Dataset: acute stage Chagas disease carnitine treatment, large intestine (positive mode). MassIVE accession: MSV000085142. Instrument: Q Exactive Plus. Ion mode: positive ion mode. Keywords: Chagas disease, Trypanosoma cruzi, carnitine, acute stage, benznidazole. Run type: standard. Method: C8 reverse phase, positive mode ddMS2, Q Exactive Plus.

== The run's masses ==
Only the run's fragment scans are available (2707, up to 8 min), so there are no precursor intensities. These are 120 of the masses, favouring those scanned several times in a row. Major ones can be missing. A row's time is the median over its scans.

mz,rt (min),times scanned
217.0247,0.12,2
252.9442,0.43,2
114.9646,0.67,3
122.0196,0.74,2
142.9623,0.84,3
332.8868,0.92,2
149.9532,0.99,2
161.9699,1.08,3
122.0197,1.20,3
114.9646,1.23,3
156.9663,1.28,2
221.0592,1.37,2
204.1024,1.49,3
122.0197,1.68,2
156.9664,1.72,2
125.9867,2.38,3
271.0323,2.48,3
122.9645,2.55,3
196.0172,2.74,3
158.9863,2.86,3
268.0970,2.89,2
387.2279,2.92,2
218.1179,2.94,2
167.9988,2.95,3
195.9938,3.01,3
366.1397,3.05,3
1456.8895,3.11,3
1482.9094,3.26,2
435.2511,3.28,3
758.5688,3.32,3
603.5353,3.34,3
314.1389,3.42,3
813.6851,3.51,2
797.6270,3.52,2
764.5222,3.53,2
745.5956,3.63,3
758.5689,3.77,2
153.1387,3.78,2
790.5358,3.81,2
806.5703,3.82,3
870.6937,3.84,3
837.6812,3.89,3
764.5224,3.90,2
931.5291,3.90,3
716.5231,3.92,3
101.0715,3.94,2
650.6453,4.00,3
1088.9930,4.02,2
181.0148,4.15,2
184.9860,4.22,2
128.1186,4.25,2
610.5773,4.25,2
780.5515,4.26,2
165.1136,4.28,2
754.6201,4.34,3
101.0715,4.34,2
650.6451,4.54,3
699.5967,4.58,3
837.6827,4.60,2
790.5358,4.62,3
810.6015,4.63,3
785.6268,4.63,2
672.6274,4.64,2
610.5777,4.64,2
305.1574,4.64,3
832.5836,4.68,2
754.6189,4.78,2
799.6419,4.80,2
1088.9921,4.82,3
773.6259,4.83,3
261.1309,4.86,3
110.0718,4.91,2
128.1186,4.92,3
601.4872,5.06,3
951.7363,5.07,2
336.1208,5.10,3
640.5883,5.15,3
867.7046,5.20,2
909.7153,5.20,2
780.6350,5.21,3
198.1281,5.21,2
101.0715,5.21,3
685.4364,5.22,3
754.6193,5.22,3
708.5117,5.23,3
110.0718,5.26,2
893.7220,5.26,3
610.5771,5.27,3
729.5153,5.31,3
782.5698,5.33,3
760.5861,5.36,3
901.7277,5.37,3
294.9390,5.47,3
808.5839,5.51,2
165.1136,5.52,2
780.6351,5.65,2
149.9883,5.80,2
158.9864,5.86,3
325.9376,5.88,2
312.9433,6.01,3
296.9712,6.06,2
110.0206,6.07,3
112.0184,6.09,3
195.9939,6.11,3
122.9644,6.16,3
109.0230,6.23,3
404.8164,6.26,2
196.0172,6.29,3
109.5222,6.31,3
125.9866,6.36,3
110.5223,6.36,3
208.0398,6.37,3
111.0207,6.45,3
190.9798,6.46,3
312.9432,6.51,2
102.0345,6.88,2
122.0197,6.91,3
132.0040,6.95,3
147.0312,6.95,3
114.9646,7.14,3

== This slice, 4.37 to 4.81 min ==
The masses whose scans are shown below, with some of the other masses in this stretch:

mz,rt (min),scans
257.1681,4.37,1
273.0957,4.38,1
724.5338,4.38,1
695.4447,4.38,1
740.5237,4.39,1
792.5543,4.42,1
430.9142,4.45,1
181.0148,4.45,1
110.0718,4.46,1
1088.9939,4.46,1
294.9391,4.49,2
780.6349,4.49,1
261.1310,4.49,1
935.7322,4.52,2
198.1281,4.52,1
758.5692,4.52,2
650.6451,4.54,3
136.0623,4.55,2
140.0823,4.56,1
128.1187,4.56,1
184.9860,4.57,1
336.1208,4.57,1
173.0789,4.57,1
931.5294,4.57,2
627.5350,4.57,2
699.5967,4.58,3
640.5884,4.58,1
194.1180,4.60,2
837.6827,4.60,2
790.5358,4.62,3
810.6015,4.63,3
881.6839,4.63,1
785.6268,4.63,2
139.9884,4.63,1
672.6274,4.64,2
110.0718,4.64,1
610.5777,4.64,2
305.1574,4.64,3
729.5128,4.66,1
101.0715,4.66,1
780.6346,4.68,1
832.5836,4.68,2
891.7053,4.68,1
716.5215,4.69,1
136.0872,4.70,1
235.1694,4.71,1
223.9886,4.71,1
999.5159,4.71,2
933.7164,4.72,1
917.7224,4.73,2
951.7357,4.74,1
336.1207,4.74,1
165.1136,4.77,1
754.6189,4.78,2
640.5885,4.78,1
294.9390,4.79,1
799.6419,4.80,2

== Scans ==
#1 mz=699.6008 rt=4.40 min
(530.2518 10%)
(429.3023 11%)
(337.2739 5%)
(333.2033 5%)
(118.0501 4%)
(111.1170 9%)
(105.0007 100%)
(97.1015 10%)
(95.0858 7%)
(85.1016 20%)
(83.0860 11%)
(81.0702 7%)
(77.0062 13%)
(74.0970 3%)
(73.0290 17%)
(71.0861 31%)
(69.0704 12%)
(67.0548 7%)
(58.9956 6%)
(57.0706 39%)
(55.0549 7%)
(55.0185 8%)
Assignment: Fragments with one fitting formula: 111.1170 C8H15+, 97.1015 C7H13+, 95.0858 C7H11+, 85.1016 C6H13+, 83.0860 C6H11+, 81.0702 C6H9+, 73.0290 C3H5O2+, 71.0861 C5H11+, 69.0704 C5H9+, 67.0548 C5H7+, 55.0549 C4H7+, 55.0185 C3H3O+. No formula scored well. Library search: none.

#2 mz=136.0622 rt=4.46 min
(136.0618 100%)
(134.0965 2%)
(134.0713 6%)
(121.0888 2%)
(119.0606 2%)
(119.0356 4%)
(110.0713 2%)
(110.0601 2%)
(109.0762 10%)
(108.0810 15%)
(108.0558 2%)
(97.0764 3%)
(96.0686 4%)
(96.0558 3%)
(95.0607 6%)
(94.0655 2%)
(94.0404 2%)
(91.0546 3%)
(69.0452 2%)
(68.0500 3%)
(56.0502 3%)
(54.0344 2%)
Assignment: Composition C5H6N5+; not identified further.

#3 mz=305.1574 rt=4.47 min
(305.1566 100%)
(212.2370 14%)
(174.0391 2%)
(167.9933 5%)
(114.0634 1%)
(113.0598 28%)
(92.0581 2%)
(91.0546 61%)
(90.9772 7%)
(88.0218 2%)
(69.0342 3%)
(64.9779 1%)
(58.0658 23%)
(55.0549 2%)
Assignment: Fragments with one fitting formula: 113.0598 C6H9O2+, 91.0546 C7H7+, 69.0342 C4H5O+. No formula scored well. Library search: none.

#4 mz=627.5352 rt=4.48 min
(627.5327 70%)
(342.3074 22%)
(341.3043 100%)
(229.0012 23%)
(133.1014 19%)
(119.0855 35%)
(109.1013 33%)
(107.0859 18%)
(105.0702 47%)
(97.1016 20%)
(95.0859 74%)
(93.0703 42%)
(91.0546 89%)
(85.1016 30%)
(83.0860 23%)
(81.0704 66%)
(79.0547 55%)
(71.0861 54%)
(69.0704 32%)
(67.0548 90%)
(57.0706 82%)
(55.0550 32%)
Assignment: Ion formula probably C41H71O4+.
Annotated peaks: 627.5327 precursor; 133.1014 C10H13+; 119.0855 C9H11+; 109.1013 C8H13+; 107.0859 C8H11+; 105.0702 C8H9+; 97.1016 C7H13+; 95.0859 C7H11+; 93.0703 C7H9+; 91.0546 C7H7+; 85.1016 C6H13+; 83.0860 C6H11+; 81.0704 C6H9+; 79.0547 C6H7+; 71.0861 C5H11+; 69.0704 C5H9+; 67.0548 C5H7+; 57.0706 C4H9+; 55.0550 C4H7+

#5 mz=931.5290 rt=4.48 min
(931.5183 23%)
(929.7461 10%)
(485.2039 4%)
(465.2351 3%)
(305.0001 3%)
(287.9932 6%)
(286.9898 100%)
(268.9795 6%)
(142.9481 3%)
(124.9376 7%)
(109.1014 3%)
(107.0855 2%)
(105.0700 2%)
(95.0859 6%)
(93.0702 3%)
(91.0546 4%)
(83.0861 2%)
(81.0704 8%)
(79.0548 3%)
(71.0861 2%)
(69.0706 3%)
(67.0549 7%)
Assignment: Fragments with one fitting formula: 95.0859 C7H11+, 81.0704 C6H9+, 67.0549 C5H7+. No formula scored well. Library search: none.

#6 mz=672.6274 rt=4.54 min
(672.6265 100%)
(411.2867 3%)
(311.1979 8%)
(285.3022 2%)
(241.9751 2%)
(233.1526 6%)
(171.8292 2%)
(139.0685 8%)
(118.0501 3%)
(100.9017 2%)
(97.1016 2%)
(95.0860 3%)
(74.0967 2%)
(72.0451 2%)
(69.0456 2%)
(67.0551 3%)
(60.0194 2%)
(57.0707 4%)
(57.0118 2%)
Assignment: Ion formula probably C42H83NNaO3+. This scan alone may not settle the call.

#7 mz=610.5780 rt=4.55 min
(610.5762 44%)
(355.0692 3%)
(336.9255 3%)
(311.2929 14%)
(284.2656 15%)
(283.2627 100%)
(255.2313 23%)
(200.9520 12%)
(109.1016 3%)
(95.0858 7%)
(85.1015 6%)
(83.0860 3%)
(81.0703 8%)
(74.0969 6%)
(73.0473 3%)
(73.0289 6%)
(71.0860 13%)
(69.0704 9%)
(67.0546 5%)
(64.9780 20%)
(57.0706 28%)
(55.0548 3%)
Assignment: Composition C38H76NO4+; not identified further.
Annotated peaks: 610.5762 precursor; 283.2627 C18H35O2+; 255.2313 C16H31O2+; 95.0858 C7H11+; 85.1015 C6H13+; 81.0703 C6H9+; 73.0289 C3H5O2+; 71.0860 C5H11+; 69.0704 C5H9+; 67.0546 C5H7+; 57.0706 C4H9+

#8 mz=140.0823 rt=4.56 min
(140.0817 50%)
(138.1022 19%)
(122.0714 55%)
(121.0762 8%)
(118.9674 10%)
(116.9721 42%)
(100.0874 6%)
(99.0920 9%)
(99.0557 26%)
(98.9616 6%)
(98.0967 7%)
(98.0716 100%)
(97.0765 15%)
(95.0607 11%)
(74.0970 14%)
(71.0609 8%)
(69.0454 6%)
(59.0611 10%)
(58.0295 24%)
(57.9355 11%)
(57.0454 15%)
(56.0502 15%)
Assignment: Likely formula C6H9N3O ([M+H]+, ion C6H10N3O+).
Annotated peaks: 140.0817 precursor; 122.0714 C6H8N3+; 99.0557 C4H7N2O+; 98.0716 C4H8N3+; 97.0765 C5H9N2+; 95.0607 C5H7N2+; 71.0609 C3H7N2+; 69.0454 C3H5N2+; 59.0611 C2H7N2+; 58.0295 C2H4NO+; 57.0454 C2H5N2+; 56.0502 C3H6N+

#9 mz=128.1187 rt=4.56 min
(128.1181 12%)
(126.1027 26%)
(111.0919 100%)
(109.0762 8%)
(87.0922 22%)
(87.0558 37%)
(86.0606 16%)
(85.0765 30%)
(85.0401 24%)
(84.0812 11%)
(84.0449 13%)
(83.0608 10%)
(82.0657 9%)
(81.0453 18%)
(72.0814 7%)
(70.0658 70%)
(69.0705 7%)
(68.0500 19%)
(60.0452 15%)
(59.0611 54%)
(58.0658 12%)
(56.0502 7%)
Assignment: Likely formula C6H13N3 ([M+H]+, ion C6H14N3+).
Annotated peaks: 128.1181 precursor; 111.0919 C6H11N2+; 87.0922 C4H11N2+; 85.0765 C4H9N2+; 84.0812 C5H10N+; 83.0608 C4H7N2+; 82.0657 C5H8N+; 72.0814 C4H10N+; 70.0658 C4H8N+; 69.0705 C5H9+; 68.0500 C4H6N+; 59.0611 C2H7N2+; 58.0658 C3H8N+; 56.0502 C3H6N+

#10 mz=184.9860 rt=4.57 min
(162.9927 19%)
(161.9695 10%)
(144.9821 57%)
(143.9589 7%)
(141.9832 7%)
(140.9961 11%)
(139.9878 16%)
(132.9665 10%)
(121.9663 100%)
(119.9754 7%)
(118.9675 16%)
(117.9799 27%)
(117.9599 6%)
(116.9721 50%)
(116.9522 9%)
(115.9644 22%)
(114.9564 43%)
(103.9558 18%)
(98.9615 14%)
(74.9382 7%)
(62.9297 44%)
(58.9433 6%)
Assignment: Reads as inorganic or metal-containing ion.

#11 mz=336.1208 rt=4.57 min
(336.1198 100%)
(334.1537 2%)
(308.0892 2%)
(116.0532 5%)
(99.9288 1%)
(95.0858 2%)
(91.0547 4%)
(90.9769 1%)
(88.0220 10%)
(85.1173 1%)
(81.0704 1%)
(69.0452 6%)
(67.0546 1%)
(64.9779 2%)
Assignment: Precursor loses C2H4 to 308.0892. Fragments with one fitting formula: 95.0858 C7H11+, 91.0547 C7H7+, 81.0704 C6H9+, 69.0452 C3H5N2+, 67.0546 C5H7+. Tentative formulas, best first: C16H22N3OS2+, score 0.27. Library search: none.

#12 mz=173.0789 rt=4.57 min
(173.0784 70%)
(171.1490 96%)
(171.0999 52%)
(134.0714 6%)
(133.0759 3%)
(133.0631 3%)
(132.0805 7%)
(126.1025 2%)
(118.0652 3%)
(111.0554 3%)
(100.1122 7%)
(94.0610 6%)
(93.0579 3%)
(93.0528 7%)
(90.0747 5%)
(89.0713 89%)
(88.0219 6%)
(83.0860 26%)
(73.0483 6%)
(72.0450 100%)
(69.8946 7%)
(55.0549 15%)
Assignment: Fragments with one fitting formula: 134.0714 C7H8N3+. No formula scored well. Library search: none.

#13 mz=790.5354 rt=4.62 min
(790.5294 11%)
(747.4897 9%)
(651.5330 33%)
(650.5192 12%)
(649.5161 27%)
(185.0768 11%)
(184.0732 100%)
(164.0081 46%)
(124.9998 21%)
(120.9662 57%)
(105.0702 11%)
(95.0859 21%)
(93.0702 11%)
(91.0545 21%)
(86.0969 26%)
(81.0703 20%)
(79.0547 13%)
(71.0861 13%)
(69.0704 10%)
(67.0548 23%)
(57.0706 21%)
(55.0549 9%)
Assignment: Ion formula probably C43H78NNaO8P+. Likely class: Glycerophospholipids.
Annotated peaks: 790.5294 precursor; 649.5161 C41H70NaO4+; 164.0081 C2H8NNaO4P+; 105.0702 C8H9+; 95.0859 C7H11+; 93.0702 C7H9+; 91.0545 C7H7+; 86.0969 C5H12N+; 81.0703 C6H9+; 79.0547 C6H7+; 71.0861 C5H11+; 69.0704 C5H9+; 67.0548 C5H7+; 57.0706 C4H9+; 55.0549 C4H7+

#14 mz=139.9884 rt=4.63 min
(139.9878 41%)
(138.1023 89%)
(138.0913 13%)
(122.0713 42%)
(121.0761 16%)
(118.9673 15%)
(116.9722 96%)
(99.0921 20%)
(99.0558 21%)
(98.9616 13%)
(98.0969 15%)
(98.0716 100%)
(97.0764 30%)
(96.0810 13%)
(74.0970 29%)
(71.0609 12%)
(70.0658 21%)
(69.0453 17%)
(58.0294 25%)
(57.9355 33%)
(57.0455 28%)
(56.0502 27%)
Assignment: No formula scored well. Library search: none.

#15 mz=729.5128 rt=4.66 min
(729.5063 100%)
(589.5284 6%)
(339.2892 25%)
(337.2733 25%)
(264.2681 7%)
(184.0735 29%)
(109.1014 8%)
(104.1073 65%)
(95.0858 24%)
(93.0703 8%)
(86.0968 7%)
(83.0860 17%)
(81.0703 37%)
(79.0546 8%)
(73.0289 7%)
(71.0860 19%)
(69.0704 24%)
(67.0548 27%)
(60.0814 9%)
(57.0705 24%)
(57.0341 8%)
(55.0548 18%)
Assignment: Fragments with one fitting formula: 109.1014 C8H13+, 104.1073 C5H14NO+, 95.0858 C7H11+, 93.0703 C7H9+, 86.0968 C5H12N+, 83.0860 C6H11+, 81.0703 C6H9+, 79.0546 C6H7+, 73.0289 C3H5O2+, 71.0860 C5H11+, 69.0704 C5H9+, 67.0548 C5H7+, 60.0814 C3H10N+, 57.0705 C4H9+, 57.0341 C3H5O+, 55.0548 C4H7+. No formula scored well. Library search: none.

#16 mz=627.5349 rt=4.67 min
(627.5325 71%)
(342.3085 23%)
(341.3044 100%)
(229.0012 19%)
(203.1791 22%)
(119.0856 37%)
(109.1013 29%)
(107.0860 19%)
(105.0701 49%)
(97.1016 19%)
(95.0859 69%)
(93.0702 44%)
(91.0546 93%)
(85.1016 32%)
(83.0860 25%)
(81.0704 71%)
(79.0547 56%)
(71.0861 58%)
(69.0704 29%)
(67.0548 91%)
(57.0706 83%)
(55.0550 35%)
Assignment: Ion formula probably C41H71O4+.
Annotated peaks: 627.5325 precursor; 341.3044 C21H41O3+; 203.1791 C15H23+; 119.0856 C9H11+; 109.1013 C8H13+; 107.0860 C8H11+; 105.0701 C8H9+; 97.1016 C7H13+; 95.0859 C7H11+; 93.0702 C7H9+; 91.0546 C7H7+; 85.1016 C6H13+; 83.0860 C6H11+; 81.0704 C6H9+; 79.0547 C6H7+; 71.0861 C5H11+; 69.0704 C5H9+; 67.0548 C5H7+; 57.0706 C4H9+; 55.0550 C4H7+

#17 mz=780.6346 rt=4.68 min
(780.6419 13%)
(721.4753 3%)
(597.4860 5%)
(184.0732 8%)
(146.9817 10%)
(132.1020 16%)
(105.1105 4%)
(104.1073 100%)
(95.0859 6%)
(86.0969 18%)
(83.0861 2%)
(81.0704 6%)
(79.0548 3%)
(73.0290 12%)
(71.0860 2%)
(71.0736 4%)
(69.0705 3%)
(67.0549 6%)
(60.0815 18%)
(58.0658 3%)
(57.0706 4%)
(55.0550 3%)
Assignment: Likely formula C46H86NO8 ([M]+, ion C46H86NO8+). Likely class: Glycerolipids.
Annotated peaks: 780.6419 precursor; 132.1020 C6H14NO2+; 104.1073 C5H14NO+; 95.0859 C7H11+; 86.0969 C5H12N+; 81.0704 C6H9+; 73.0290 C3H5O2+; 67.0549 C5H7+; 60.0815 C3H10N+; 57.0706 C4H9+

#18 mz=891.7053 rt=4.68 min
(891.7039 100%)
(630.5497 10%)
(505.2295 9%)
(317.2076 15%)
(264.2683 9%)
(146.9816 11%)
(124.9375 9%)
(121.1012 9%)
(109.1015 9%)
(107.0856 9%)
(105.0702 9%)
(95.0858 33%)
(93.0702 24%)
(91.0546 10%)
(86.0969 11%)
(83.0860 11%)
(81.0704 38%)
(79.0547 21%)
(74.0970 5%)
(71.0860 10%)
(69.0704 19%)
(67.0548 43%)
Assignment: Fragments with one fitting formula: 121.1012 C9H13+, 109.1015 C8H13+, 107.0856 C8H11+, 105.0702 C8H9+, 95.0858 C7H11+, 93.0702 C7H9+, 91.0546 C7H7+, 86.0969 C5H12N+, 83.0860 C6H11+, 81.0704 C6H9+, 79.0547 C6H7+, 74.0970 C4H12N+, 71.0860 C5H11+, 69.0704 C5H9+, 67.0548 C5H7+. No formula scored well. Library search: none.

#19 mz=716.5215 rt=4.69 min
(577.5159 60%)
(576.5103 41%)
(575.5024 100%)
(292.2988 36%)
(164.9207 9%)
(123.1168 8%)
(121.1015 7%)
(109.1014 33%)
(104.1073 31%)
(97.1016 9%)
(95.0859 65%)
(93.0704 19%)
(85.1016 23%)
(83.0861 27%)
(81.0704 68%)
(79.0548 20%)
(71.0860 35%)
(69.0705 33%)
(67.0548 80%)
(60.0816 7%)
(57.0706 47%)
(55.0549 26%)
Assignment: Fragments are those of a phosphatidylethanolamine. Mass fits PE 34:2, C39H74NO8P, as [M+H]+. Only the total of carbons and double bonds is known.
Annotated peaks: 576.5103 C37H68O4+•; 575.5024 C37H67O4+; 123.1168 C9H15+; 121.1015 C9H13+; 109.1014 C8H13+; 97.1016 C7H13+; 95.0859 C7H11+; 93.0704 C7H9+; 85.1016 C6H13+; 83.0861 C6H11+; 81.0704 C6H9+; 79.0548 C6H7+; 71.0860 C5H11+; 69.0705 C5H9+; 67.0548 C5H7+; 57.0706 C4H9+; 55.0549 C4H7+

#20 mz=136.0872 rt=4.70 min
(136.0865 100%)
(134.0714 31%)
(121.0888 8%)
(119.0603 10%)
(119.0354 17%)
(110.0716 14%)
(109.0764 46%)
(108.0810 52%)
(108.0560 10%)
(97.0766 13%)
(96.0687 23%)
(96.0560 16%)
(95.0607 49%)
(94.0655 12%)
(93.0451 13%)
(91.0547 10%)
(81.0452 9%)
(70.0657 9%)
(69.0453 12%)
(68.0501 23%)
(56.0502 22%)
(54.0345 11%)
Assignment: Composition C7H10N3+; not identified further.
Annotated peaks: 136.0865 precursor; 119.0603 C7H7N2+; 110.0716 C5H8N3+; 109.0764 C6H9N2+; 108.0560 C5H6N3+; 97.0766 C5H9N2+; 96.0560 C4H6N3+; 95.0607 C5H7N2+; 94.0655 C6H8N+; 93.0451 C5H5N2+; 81.0452 C4H5N2+; 70.0657 C4H8N+; 69.0453 C3H5N2+; 68.0501 C4H6N+; 56.0502 C3H6N+; 54.0345 C3H4N+

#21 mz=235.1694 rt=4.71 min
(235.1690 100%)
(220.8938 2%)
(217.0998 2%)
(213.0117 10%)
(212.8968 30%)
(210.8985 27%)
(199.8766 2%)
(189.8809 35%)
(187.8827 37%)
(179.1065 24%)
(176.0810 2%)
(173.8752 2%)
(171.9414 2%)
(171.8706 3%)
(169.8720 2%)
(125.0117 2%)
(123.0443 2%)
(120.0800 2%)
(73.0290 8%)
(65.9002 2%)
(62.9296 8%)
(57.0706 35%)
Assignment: Likely formula C15H22O2 ([M+H]+, ion C15H23O2+).

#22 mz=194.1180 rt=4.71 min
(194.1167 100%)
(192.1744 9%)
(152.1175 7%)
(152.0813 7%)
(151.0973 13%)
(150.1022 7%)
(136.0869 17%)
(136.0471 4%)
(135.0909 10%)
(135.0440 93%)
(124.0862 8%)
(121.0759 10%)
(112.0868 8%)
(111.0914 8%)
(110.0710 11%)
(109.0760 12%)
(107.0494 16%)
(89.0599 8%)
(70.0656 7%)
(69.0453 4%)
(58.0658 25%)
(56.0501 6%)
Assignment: Likely formula C11H15NO2 ([M+H]+, ion C11H16NO2+).
Annotated peaks: 194.1167 precursor; 135.0440 C8H7O2+; 107.0494 C7H7O+; 70.0656 C4H8N+; 58.0658 C3H8N+; 56.0501 C3H6N+

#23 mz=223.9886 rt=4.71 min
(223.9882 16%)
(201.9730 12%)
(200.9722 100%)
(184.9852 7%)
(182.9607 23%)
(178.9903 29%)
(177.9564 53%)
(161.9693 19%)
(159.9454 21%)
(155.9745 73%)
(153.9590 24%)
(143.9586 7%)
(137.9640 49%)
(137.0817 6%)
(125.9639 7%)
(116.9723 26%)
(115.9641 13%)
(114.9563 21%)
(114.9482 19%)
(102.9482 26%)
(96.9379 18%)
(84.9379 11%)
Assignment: Reads as inorganic or metal-containing ion.

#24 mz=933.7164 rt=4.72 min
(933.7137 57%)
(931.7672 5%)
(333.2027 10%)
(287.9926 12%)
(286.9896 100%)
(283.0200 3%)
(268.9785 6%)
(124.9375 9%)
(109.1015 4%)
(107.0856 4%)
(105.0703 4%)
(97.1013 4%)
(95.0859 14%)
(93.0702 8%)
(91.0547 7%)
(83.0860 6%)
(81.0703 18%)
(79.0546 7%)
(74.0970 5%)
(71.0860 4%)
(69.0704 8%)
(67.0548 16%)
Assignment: Ion formula probably C57H98NaO8+. This scan alone may not settle the call.

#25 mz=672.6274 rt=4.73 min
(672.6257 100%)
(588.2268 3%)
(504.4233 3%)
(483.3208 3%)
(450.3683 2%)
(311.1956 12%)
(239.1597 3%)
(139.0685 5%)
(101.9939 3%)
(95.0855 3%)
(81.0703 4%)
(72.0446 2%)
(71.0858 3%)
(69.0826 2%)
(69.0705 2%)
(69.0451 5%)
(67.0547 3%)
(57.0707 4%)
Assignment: Ion formula probably C42H83NNaO3+. This scan alone may not settle the call.

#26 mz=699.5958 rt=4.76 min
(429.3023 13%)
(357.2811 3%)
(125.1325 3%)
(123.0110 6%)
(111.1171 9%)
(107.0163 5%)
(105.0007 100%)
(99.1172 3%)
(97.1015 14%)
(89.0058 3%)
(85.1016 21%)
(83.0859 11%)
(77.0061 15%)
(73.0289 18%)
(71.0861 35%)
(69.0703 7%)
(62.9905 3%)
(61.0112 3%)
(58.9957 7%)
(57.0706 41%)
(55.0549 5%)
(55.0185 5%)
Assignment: Likely formula C42H82O5S ([M+H]+, ion C42H83O5S+). Likely class: Carboxylic acids and derivatives.
Annotated peaks: 123.0110 C3H7O3S+; 111.1171 C8H15+; 107.0163 C3H7O2S+; 105.0007 C3H5O2S+; 97.1015 C7H13+; 85.1016 C6H13+; 83.0859 C6H11+; 77.0061 C2H5OS+; 73.0289 C3H5O2+; 71.0861 C5H11+; 69.0703 C5H9+; 58.9957 C2H3S+; 57.0706 C4H9+; 55.0549 C4H7+; 55.0185 C3H3O+

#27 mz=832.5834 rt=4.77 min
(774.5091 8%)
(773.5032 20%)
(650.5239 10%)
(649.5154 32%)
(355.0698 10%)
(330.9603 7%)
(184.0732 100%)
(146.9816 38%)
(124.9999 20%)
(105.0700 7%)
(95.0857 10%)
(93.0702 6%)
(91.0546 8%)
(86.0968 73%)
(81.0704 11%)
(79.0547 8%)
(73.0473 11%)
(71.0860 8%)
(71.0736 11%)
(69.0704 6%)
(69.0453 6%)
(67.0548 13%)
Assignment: Ion formula probably C46H84NNaO8P+. Likely class: Glycerophospholipids.
Annotated peaks: 650.5239 C37H74NNaO4P+; 146.9816 C2H5NaO4P+; 105.0700 C8H9+; 95.0857 C7H11+; 93.0702 C7H9+; 91.0546 C7H7+; 86.0968 C5H12N+; 81.0704 C6H9+; 79.0547 C6H7+; 71.0860 C5H11+; 69.0704 C5H9+; 67.0548 C5H7+

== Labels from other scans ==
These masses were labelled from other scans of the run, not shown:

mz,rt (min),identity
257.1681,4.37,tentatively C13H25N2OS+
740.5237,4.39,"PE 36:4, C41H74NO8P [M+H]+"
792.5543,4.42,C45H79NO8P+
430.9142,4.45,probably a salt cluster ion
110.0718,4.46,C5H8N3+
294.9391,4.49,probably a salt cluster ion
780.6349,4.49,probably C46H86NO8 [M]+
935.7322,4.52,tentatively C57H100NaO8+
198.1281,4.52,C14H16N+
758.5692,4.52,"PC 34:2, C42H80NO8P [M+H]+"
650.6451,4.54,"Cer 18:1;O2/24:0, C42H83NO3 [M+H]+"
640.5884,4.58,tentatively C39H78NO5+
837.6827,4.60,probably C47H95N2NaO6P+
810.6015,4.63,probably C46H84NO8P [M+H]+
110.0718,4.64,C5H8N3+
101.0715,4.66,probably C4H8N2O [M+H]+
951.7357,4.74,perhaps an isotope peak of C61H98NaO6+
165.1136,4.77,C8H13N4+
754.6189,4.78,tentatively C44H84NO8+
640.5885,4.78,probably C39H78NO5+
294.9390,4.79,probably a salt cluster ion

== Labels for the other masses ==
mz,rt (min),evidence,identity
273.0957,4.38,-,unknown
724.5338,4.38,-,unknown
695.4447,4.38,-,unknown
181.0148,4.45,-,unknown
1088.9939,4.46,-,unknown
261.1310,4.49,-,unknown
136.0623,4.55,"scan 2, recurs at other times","probably C5H6N5+ (perhaps background, or a peak's tail)"
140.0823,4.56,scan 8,probably C6H9N3O [M+H]+
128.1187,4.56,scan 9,probably C6H13N3 [M+H]+
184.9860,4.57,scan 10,probably an inorganic or metal-containing ion
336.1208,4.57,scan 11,unknown
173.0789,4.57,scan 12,unknown
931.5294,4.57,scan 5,unknown
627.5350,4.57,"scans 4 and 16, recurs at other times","tentatively C41H71O4+ (perhaps background, or a peak's tail)"
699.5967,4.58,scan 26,probably C42H82O5S [M+H]+
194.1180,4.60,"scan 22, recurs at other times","probably C11H15NO2 [M+H]+ (perhaps background, or a peak's tail)"
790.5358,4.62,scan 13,tentatively C43H78NNaO8P+
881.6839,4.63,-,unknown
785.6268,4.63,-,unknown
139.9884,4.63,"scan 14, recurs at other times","unknown (perhaps background, or a peak's tail)"
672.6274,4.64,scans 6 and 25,tentatively C42H83NNaO3+
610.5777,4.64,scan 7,C38H76NO4+
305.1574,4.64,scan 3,unknown
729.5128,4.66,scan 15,unknown
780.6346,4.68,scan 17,probably C46H86NO8 [M]+
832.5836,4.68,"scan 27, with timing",probably [M+Na]+ of the molecule that gives 810.6015 (C46H84NO8P)
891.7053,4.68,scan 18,unknown
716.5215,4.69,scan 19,"PE 34:2, C39H74NO8P [M+H]+"
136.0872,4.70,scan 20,C7H10N3+
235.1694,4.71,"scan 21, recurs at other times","probably C15H22O2 [M+H]+ (perhaps background, or a peak's tail)"
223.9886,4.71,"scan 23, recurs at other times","probably an inorganic or metal-containing ion (perhaps background, or a peak's tail)"
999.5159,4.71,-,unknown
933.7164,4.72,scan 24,tentatively C57H98NaO8+
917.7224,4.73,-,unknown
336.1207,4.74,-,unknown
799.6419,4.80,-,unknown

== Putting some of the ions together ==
- At 4.63 min, 2 masses probably come from one molecule, C46H84NO8P: 810.6015 [M+H]+ and 832.5836 [M+Na]+.